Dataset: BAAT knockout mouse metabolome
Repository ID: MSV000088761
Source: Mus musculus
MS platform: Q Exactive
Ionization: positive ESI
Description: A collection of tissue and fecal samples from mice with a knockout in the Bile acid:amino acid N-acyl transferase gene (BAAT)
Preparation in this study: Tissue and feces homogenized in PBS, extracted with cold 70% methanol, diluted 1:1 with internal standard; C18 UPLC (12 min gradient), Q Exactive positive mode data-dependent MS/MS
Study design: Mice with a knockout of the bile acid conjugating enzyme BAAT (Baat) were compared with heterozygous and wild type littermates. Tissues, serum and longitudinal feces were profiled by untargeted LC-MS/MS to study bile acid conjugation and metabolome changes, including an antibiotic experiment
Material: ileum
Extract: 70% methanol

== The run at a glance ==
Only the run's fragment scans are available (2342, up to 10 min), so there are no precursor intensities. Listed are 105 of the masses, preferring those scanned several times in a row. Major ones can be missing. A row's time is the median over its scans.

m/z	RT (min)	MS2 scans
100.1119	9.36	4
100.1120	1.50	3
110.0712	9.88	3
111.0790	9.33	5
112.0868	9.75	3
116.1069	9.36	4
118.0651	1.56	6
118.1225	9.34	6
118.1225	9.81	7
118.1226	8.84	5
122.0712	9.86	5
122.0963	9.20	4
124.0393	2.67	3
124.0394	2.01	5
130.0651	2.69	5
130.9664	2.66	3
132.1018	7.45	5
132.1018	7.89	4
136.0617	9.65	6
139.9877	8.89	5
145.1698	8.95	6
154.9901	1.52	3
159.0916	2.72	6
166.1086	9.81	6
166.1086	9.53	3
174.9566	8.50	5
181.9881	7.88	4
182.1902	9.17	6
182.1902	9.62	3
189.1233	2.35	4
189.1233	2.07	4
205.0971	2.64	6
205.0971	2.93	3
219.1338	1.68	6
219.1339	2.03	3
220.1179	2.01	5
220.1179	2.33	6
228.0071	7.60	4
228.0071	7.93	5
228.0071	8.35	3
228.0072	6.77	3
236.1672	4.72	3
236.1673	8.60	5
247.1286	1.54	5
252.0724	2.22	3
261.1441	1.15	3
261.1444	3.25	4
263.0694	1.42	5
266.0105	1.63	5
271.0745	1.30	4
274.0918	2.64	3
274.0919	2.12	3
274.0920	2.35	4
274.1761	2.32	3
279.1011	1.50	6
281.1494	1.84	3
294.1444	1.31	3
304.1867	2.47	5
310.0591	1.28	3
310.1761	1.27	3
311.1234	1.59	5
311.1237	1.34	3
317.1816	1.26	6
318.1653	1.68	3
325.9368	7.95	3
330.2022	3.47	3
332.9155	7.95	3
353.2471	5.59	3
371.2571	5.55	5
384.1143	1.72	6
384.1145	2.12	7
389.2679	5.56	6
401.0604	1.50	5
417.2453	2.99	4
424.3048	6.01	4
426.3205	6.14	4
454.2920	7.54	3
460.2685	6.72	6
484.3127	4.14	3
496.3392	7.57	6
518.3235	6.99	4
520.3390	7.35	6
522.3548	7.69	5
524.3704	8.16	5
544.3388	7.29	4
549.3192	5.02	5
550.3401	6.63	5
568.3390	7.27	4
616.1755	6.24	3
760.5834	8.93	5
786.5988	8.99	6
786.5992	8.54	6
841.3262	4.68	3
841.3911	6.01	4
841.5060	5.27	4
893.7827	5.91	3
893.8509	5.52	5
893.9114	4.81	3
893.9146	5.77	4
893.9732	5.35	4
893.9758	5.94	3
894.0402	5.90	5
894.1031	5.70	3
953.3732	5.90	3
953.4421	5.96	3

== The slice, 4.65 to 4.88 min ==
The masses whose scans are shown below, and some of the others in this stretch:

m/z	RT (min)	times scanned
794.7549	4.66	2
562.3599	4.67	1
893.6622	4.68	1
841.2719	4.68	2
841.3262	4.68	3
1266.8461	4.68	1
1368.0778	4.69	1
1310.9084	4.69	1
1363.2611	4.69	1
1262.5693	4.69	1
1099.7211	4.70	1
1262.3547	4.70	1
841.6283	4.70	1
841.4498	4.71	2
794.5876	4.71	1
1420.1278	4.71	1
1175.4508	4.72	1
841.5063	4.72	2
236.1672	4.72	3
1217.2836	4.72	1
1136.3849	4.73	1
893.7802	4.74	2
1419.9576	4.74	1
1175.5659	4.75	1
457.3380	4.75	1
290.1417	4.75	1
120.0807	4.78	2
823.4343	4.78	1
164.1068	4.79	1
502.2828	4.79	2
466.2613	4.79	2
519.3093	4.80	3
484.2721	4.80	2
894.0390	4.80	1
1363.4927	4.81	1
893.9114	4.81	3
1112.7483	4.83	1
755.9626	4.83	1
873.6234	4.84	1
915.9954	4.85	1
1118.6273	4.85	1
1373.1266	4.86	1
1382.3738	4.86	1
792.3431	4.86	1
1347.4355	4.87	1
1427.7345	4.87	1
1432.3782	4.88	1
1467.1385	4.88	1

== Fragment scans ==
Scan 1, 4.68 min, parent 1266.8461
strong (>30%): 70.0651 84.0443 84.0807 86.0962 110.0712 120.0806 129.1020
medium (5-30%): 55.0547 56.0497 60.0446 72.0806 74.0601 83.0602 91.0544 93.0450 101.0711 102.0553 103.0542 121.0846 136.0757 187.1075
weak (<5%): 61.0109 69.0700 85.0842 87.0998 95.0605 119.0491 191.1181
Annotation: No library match. Formula: undetermined. Small ions: 136.0757 C8H10NO+, 129.1020 C6H13N2O+, 120.0806 C8H10N+, 110.0712 C5H8N3+, 103.0542 C8H7+, 102.0553 C4H8NO2+, 101.0711 C4H9N2O+, 93.0450 C5H5N2+, 91.0544 C7H7+, 86.0962 C5H12N+, 84.0807 C5H10N+, 84.0443 C4H6NO+, 83.0602 C4H7N2+, 74.0601 C3H8NO+, 72.0806 C4H10N+, 70.0651 C4H8N+, 60.0446 C2H6NO+, 56.0497 C3H6N+, 55.0547 C4H7+. Possible markers: 136.0757 (tyrosine immonium), 120.0806 (phenylalanine immonium), 110.0712 (histidine immonium).

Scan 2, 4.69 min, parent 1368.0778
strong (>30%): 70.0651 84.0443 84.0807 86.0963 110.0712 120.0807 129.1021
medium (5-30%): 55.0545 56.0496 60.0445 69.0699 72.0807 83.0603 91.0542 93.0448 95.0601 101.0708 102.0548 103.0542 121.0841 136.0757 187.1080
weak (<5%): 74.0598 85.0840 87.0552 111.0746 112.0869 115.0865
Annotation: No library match. Formula: undetermined. Small ions: 136.0757 C8H10NO+, 129.1021 C6H13N2O+, 120.0807 C8H10N+, 110.0712 C5H8N3+, 103.0542 C8H7+, 102.0548 C4H8NO2+, 101.0708 C4H9N2O+, 95.0601 C5H7N2+, 93.0448 C5H5N2+, 91.0542 C7H7+, 86.0963 C5H12N+, 84.0807 C5H10N+, 84.0443 C4H6NO+, 83.0603 C4H7N2+, 72.0807 C4H10N+, 70.0651 C4H8N+, 69.0699 C5H9+, 60.0445 C2H6NO+, 56.0496 C3H6N+, 55.0545 C4H7+. Possible markers: 136.0757 (tyrosine immonium), 120.0807 (phenylalanine immonium), 110.0712 (histidine immonium).

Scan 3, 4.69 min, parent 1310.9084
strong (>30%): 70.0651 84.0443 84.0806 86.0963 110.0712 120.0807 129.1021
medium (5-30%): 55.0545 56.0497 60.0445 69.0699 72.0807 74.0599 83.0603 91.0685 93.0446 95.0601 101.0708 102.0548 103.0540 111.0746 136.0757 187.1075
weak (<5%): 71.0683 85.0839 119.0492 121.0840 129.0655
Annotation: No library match. Formula: undetermined. Small ions: 136.0757 C8H10NO+, 129.1021 C6H13N2O+, 120.0807 C8H10N+, 110.0712 C5H8N3+, 103.0540 C8H7+, 102.0548 C4H8NO2+, 101.0708 C4H9N2O+, 95.0601 C5H7N2+, 93.0446 C5H5N2+, 86.0963 C5H12N+, 84.0806 C5H10N+, 84.0443 C4H6NO+, 83.0603 C4H7N2+, 74.0599 C3H8NO+, 72.0807 C4H10N+, 70.0651 C4H8N+, 69.0699 C5H9+, 60.0445 C2H6NO+, 56.0497 C3H6N+, 55.0545 C4H7+. Possible markers: 136.0757 (tyrosine immonium), 120.0807 (phenylalanine immonium), 110.0712 (histidine immonium).

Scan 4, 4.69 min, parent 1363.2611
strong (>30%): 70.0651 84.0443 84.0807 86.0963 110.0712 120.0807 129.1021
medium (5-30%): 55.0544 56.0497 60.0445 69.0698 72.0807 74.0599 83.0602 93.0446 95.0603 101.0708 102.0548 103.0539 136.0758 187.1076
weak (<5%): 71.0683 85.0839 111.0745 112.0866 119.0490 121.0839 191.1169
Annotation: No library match. Formula: undetermined. Small ions: 136.0758 C8H10NO+, 129.1021 C6H13N2O+, 120.0807 C8H10N+, 110.0712 C5H8N3+, 103.0539 C8H7+, 102.0548 C4H8NO2+, 101.0708 C4H9N2O+, 95.0603 C5H7N2+, 93.0446 C5H5N2+, 86.0963 C5H12N+, 84.0807 C5H10N+, 84.0443 C4H6NO+, 83.0602 C4H7N2+, 74.0599 C3H8NO+, 72.0807 C4H10N+, 70.0651 C4H8N+, 69.0698 C5H9+, 60.0445 C2H6NO+, 56.0497 C3H6N+, 55.0544 C4H7+. Possible markers: 136.0758 (tyrosine immonium), 120.0807 (phenylalanine immonium), 110.0712 (histidine immonium).

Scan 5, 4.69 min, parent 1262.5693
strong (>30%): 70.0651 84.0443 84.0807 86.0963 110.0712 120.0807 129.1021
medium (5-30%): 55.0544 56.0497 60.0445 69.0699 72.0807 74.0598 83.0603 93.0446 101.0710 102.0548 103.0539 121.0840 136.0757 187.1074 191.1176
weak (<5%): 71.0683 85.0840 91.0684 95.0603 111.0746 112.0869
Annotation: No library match. Formula: undetermined. Small ions: 136.0757 C8H10NO+, 129.1021 C6H13N2O+, 120.0807 C8H10N+, 110.0712 C5H8N3+, 103.0539 C8H7+, 102.0548 C4H8NO2+, 101.0710 C4H9N2O+, 93.0446 C5H5N2+, 86.0963 C5H12N+, 84.0807 C5H10N+, 84.0443 C4H6NO+, 83.0603 C4H7N2+, 74.0598 C3H8NO+, 72.0807 C4H10N+, 70.0651 C4H8N+, 69.0699 C5H9+, 60.0445 C2H6NO+, 56.0497 C3H6N+, 55.0544 C4H7+. Possible markers: 136.0757 (tyrosine immonium), 120.0807 (phenylalanine immonium), 110.0712 (histidine immonium).

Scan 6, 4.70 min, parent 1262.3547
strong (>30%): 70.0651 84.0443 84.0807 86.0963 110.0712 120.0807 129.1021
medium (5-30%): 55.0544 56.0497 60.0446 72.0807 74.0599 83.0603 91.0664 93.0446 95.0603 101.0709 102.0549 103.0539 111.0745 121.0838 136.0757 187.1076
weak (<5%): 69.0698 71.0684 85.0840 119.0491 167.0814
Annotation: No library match. Formula: undetermined. Small ions: 136.0757 C8H10NO+, 129.1021 C6H13N2O+, 120.0807 C8H10N+, 110.0712 C5H8N3+, 103.0539 C8H7+, 102.0549 C4H8NO2+, 101.0709 C4H9N2O+, 95.0603 C5H7N2+, 93.0446 C5H5N2+, 86.0963 C5H12N+, 84.0807 C5H10N+, 84.0443 C4H6NO+, 83.0603 C4H7N2+, 74.0599 C3H8NO+, 72.0807 C4H10N+, 70.0651 C4H8N+, 60.0446 C2H6NO+, 56.0497 C3H6N+, 55.0544 C4H7+. Possible markers: 136.0757 (tyrosine immonium), 120.0807 (phenylalanine immonium), 110.0712 (histidine immonium).

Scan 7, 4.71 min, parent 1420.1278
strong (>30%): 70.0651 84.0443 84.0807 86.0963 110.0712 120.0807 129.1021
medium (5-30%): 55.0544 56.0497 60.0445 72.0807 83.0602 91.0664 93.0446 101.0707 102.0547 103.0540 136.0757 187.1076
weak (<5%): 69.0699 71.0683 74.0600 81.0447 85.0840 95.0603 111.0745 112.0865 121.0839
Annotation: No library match. Formula: undetermined. Small ions: 136.0757 C8H10NO+, 129.1021 C6H13N2O+, 120.0807 C8H10N+, 110.0712 C5H8N3+, 103.0540 C8H7+, 102.0547 C4H8NO2+, 101.0707 C4H9N2O+, 93.0446 C5H5N2+, 86.0963 C5H12N+, 84.0807 C5H10N+, 84.0443 C4H6NO+, 83.0602 C4H7N2+, 72.0807 C4H10N+, 70.0651 C4H8N+, 60.0445 C2H6NO+, 56.0497 C3H6N+, 55.0544 C4H7+. Possible markers: 136.0757 (tyrosine immonium), 120.0807 (phenylalanine immonium), 110.0712 (histidine immonium).

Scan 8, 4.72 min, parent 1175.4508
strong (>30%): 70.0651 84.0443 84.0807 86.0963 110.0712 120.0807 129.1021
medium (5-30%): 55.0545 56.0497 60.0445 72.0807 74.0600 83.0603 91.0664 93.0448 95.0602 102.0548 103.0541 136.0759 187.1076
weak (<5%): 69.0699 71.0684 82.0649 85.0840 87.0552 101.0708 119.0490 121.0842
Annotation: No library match. Formula: undetermined. Small ions: 136.0759 C8H10NO+, 129.1021 C6H13N2O+, 120.0807 C8H10N+, 110.0712 C5H8N3+, 103.0541 C8H7+, 102.0548 C4H8NO2+, 95.0602 C5H7N2+, 93.0448 C5H5N2+, 86.0963 C5H12N+, 84.0807 C5H10N+, 84.0443 C4H6NO+, 83.0603 C4H7N2+, 74.0600 C3H8NO+, 72.0807 C4H10N+, 70.0651 C4H8N+, 60.0445 C2H6NO+, 56.0497 C3H6N+, 55.0545 C4H7+. Possible markers: 136.0759 (tyrosine immonium), 120.0807 (phenylalanine immonium), 110.0712 (histidine immonium).

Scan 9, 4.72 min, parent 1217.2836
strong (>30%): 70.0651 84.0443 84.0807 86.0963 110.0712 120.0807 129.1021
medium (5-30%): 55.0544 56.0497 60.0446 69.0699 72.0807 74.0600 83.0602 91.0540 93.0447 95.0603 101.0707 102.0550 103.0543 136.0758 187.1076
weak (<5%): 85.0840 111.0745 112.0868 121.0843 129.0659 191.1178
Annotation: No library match. Formula: undetermined. Small ions: 136.0758 C8H10NO+, 129.1021 C6H13N2O+, 120.0807 C8H10N+, 110.0712 C5H8N3+, 103.0543 C8H7+, 102.0550 C4H8NO2+, 101.0707 C4H9N2O+, 95.0603 C5H7N2+, 93.0447 C5H5N2+, 91.0540 C7H7+, 86.0963 C5H12N+, 84.0807 C5H10N+, 84.0443 C4H6NO+, 83.0602 C4H7N2+, 74.0600 C3H8NO+, 72.0807 C4H10N+, 70.0651 C4H8N+, 69.0699 C5H9+, 60.0446 C2H6NO+, 56.0497 C3H6N+, 55.0544 C4H7+. Possible markers: 136.0758 (tyrosine immonium), 120.0807 (phenylalanine immonium), 110.0712 (histidine immonium).

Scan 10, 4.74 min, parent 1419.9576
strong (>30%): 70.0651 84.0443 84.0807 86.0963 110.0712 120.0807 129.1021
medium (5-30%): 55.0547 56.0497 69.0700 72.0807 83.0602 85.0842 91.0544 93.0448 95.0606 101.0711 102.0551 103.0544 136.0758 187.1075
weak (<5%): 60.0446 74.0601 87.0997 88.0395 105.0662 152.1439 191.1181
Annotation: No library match. Formula: undetermined. Small ions: 136.0758 C8H10NO+, 129.1021 C6H13N2O+, 120.0807 C8H10N+, 110.0712 C5H8N3+, 103.0544 C8H7+, 102.0551 C4H8NO2+, 101.0711 C4H9N2O+, 95.0606 C5H7N2+, 93.0448 C5H5N2+, 91.0544 C7H7+, 86.0963 C5H12N+, 84.0807 C5H10N+, 84.0443 C4H6NO+, 83.0602 C4H7N2+, 72.0807 C4H10N+, 70.0651 C4H8N+, 69.0700 C5H9+, 56.0497 C3H6N+, 55.0547 C4H7+. Possible markers: 136.0758 (tyrosine immonium), 120.0807 (phenylalanine immonium), 110.0712 (histidine immonium).

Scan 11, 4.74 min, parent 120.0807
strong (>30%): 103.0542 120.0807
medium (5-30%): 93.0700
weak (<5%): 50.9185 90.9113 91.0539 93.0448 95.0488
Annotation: The ion is C8H10N+. Possibly formed in the source.
Fragment ions:
120.0807 C8H10N+ precursor
103.0542 C8H7+
93.0700 C7H9+
91.0539 C7H7+

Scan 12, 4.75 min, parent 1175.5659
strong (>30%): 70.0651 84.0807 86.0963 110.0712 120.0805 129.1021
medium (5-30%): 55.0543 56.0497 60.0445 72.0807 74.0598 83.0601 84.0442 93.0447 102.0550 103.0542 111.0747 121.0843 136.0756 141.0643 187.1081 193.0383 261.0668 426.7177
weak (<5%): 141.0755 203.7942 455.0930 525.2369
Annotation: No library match. Formula: undetermined. Small ions: 136.0756 C8H10NO+, 129.1021 C6H13N2O+, 120.0805 C8H10N+, 110.0712 C5H8N3+, 103.0542 C8H7+, 102.0550 C4H8NO2+, 93.0447 C5H5N2+, 86.0963 C5H12N+, 84.0807 C5H10N+, 84.0442 C4H6NO+, 83.0601 C4H7N2+, 74.0598 C3H8NO+, 72.0807 C4H10N+, 70.0651 C4H8N+, 60.0445 C2H6NO+, 56.0497 C3H6N+, 55.0543 C4H7+. Possible markers: 136.0756 (tyrosine immonium), 120.0805 (phenylalanine immonium), 110.0712 (histidine immonium).

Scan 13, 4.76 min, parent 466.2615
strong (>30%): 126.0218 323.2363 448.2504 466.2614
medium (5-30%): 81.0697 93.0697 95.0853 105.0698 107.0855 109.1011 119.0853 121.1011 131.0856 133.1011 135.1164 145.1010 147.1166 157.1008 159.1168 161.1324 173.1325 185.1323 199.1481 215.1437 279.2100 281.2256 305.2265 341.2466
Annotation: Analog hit: FA 20:5 amide of taurine | [M+H]+ | delta +56.0262 | +C3H4O. (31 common, 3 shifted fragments) So [M+H]+ of C25H39NO5S. The formula is firmer than the structure.
Fragment ions:
466.2614 C25H40NO5S+ precursor
341.2466 C23H33O2+
323.2363 C23H31O+
215.1437 C15H19O+
199.1481 C15H19+
185.1323 C14H17+
173.1325 C13H17+
161.1324 C12H17+
159.1168 C12H15+
157.1008 C12H13+
147.1166 C11H15+
145.1010 C11H13+
135.1164 C10H15+
133.1011 C10H13+
131.0856 C10H11+
126.0218 C2H8NO3S+
121.1011 C9H13+
119.0853 C9H11+
109.1011 C8H13+
107.0855 C8H11+
105.0698 C8H9+
95.0853 C7H11+
93.0697 C7H9+
81.0697 C6H9+

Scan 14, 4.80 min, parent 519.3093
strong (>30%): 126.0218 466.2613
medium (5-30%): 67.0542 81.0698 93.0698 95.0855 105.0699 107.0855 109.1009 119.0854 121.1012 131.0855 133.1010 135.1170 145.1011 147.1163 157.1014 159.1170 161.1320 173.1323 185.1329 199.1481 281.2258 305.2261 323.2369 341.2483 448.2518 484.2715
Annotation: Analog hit: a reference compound | CC(CCC(=O)O)C1CCC2C3C(O)CC4CC(NCCS(=O)(=O)O)CCC4(C)C3CCC12C | [M+NH4]+ | delta +1.9793 | +O -CH2. (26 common, 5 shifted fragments) Ion C25H47N2O7S+, neutral C25H43NO7S. The link is tentative.
Fragment ions:
484.2715 C25H42NO6S+
466.2613 C25H40NO5S+
448.2518 C25H38NO4S+
341.2483 C23H33O2+
199.1481 C15H19+
185.1329 C14H17+
173.1323 C13H17+
161.1320 C12H17+
159.1170 C12H15+
147.1163 C11H15+
145.1011 C11H13+
135.1170 C10H15+
133.1010 C10H13+
131.0855 C10H11+
126.0218 C2H8NO3S+
121.1012 C9H13+
119.0854 C9H11+
109.1009 C8H13+
107.0855 C8H11+
105.0699 C8H9+
95.0855 C7H11+
93.0698 C7H9+
81.0698 C6H9+

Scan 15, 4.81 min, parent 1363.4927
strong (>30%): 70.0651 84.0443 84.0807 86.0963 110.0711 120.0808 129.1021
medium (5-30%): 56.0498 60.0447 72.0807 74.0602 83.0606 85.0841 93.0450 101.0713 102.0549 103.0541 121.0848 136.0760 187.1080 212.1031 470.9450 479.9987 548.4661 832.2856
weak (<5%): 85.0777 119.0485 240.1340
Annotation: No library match. Formula: undetermined. Small ions: 136.0760 C8H10NO+, 129.1021 C6H13N2O+, 120.0808 C8H10N+, 110.0711 C5H8N3+, 103.0541 C8H7+, 102.0549 C4H8NO2+, 101.0713 C4H9N2O+, 93.0450 C5H5N2+, 86.0963 C5H12N+, 84.0807 C5H10N+, 84.0443 C4H6NO+, 83.0606 C4H7N2+, 74.0602 C3H8NO+, 72.0807 C4H10N+, 70.0651 C4H8N+, 60.0447 C2H6NO+, 56.0498 C3H6N+. Possible markers: 136.0760 (tyrosine immonium), 120.0808 (phenylalanine immonium), 110.0711 (histidine immonium).

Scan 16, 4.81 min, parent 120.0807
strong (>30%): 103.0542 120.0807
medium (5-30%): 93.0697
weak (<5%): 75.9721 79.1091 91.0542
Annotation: The ion is C8H10N+. Possibly formed in the source.
Fragment ions:
120.0807 C8H10N+ precursor
103.0542 C8H7+
93.0697 C7H9+
91.0542 C7H7+

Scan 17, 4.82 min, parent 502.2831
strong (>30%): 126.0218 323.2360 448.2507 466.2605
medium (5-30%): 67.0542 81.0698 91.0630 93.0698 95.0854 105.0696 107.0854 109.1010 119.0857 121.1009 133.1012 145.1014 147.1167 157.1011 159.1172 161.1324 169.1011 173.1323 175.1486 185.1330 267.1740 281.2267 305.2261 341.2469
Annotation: Elutes with scan 14, and the two masses fit one molecule, C25H43NO7S, as [M+NH4]+ there and [M+H]+ here. That would make the ion C25H44NO7S+.
Fragment ions:
466.2605 C25H40NO5S+
341.2469 C23H33O2+
323.2360 C23H31O+
185.1330 C14H17+
175.1486 C13H19+
173.1323 C13H17+
161.1324 C12H17+
159.1172 C12H15+
157.1011 C12H13+
147.1167 C11H15+
145.1014 C11H13+
133.1012 C10H13+
126.0218 C2H8NO3S+
121.1009 C9H13+
119.0857 C9H11+
109.1010 C8H13+
107.0854 C8H11+
105.0696 C8H9+
95.0854 C7H11+
93.0698 C7H9+
81.0698 C6H9+
67.0542 C5H7+

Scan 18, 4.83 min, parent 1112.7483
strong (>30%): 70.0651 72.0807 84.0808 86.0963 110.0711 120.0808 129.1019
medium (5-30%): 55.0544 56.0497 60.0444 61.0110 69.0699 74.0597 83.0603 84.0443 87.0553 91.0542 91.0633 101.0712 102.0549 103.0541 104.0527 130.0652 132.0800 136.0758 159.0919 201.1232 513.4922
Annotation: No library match. Formula: undetermined. Small ions: 159.0919 C10H11N2+, 136.0758 C8H10NO+, 132.0800 C9H10N+, 130.0652 C9H8N+, 129.1019 C6H13N2O+, 120.0808 C8H10N+, 110.0711 C5H8N3+, 103.0541 C8H7+, 102.0549 C4H8NO2+, 101.0712 C4H9N2O+, 91.0542 C7H7+, 87.0553 C3H7N2O+, 86.0963 C5H12N+, 84.0808 C5H10N+, 84.0443 C4H6NO+, 83.0603 C4H7N2+, 74.0597 C3H8NO+, 72.0807 C4H10N+, 70.0651 C4H8N+, 69.0699 C5H9+, 60.0444 C2H6NO+, 56.0497 C3H6N+, 55.0544 C4H7+. Possible markers: 130.0652 (indole methylene), 120.0808 (phenylalanine immonium), 110.0711 (histidine immonium).

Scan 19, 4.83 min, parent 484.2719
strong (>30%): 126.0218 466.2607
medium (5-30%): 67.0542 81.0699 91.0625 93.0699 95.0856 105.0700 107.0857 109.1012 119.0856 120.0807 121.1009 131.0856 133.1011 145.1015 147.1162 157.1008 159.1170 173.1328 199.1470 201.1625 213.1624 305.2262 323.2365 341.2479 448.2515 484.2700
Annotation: Elutes with scan 14, and together they fit one molecule, C25H43NO7S, as [M+NH4]+ there and [M+H-H2O]+ here. The ion is then C25H42NO6S+.
Fragment ions:
484.2700 C25H42NO6S+ precursor
466.2607 C25H40NO5S+
448.2515 C25H38NO4S+
341.2479 C23H33O2+
323.2365 C23H31O+
305.2262 C23H29+
199.1470 C15H19+
173.1328 C13H17+
159.1170 C12H15+
157.1008 C12H13+
147.1162 C11H15+
145.1015 C11H13+
133.1011 C10H13+
131.0856 C10H11+
126.0218 C2H8NO3S+
121.1009 C9H13+
119.0856 C9H11+
109.1012 C8H13+
107.0857 C8H11+
105.0700 C8H9+
95.0856 C7H11+
93.0699 C7H9+
81.0699 C6H9+
67.0542 C5H7+

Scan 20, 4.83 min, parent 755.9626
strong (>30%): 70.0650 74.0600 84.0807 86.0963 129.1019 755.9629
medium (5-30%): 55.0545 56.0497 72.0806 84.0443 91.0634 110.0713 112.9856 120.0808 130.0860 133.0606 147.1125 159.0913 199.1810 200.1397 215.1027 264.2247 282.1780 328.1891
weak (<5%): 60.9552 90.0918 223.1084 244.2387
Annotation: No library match. Formula: undetermined. Small ions: 159.0913 C10H11N2+, 147.1125 C6H15N2O2+, 130.0860 C6H12NO2+, 129.1019 C6H13N2O+, 120.0808 C8H10N+, 110.0713 C5H8N3+, 86.0963 C5H12N+, 84.0807 C5H10N+, 84.0443 C4H6NO+, 74.0600 C3H8NO+, 72.0806 C4H10N+, 70.0650 C4H8N+, 56.0497 C3H6N+, 55.0545 C4H7+. Possible markers: 110.0713 (histidine immonium), 86.0963 (leucine or isoleucine immonium), 84.0807 (lysine or pipecolate immonium).

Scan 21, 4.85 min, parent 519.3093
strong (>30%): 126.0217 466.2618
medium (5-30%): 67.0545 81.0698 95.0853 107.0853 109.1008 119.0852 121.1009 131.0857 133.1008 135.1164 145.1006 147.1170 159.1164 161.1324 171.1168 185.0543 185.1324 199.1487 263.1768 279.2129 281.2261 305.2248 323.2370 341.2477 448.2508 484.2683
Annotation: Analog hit: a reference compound | CC(CCC(=O)O)C1CCC2C3C(O)CC4CC(NCCS(=O)(=O)O)CCC4(C)C3CCC12C | [M+NH4]+ | delta +1.9793 | +O -CH2. (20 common, 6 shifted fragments) So [M+NH4]+ of C25H43NO7S. The link is tentative.
Fragment ions:
466.2618 C25H40NO5S+
448.2508 C25H38NO4S+
341.2477 C23H33O2+
199.1487 C15H19+
185.1324 C14H17+
171.1168 C13H15+
161.1324 C12H17+
159.1164 C12H15+
147.1170 C11H15+
145.1006 C11H13+
135.1164 C10H15+
133.1008 C10H13+
131.0857 C10H11+
126.0217 C2H8NO3S+
121.1009 C9H13+
119.0852 C9H11+
109.1008 C8H13+
107.0853 C8H11+
95.0853 C7H11+
81.0698 C6H9+

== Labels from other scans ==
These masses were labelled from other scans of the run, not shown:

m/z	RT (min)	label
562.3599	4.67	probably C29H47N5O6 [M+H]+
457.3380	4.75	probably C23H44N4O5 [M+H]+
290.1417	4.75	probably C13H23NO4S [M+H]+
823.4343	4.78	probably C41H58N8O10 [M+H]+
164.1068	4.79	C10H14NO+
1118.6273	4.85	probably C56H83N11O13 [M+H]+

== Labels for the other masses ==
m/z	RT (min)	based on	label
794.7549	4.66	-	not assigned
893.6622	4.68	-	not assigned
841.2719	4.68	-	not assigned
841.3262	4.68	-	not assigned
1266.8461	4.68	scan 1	not assigned
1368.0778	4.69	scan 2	not assigned
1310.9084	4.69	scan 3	not assigned
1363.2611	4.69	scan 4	not assigned
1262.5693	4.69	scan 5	not assigned
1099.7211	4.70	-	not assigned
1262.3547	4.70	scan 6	not assigned
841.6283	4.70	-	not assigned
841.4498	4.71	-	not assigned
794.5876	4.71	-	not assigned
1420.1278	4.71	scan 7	not assigned
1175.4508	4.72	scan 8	not assigned
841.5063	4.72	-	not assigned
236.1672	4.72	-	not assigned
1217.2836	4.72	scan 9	not assigned
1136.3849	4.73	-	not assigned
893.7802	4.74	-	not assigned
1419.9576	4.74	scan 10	not assigned
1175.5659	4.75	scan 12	not assigned
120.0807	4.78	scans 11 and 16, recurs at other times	C8H10N+ (perhaps background, or a peak's tail)
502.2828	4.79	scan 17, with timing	probably [M+H]+ of the molecule that gives 519.3093 (C25H43NO7S)
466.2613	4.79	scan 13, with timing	probably [M+H-2H2O]+ of the molecule that gives 519.3093 (C25H43NO7S)
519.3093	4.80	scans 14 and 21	probably C25H43NO7S [M+NH4]+
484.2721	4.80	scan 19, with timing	probably [M+H-H2O]+ of the molecule that gives 519.3093 (C25H43NO7S)
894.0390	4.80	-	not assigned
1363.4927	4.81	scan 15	not assigned
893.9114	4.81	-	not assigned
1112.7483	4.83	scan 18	not assigned
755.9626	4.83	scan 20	not assigned
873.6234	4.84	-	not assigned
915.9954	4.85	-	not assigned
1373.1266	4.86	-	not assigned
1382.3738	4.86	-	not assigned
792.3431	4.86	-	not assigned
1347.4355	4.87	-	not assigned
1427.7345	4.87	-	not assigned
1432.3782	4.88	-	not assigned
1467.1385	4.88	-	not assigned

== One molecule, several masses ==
- At 4.80 min, 4 masses probably come from one molecule, C25H43NO7S: 519.3093 [M+NH4]+, 502.2828 [M+H]+, 484.2721 [M+H-H2O]+ and 466.2613 [M+H-2H2O]+.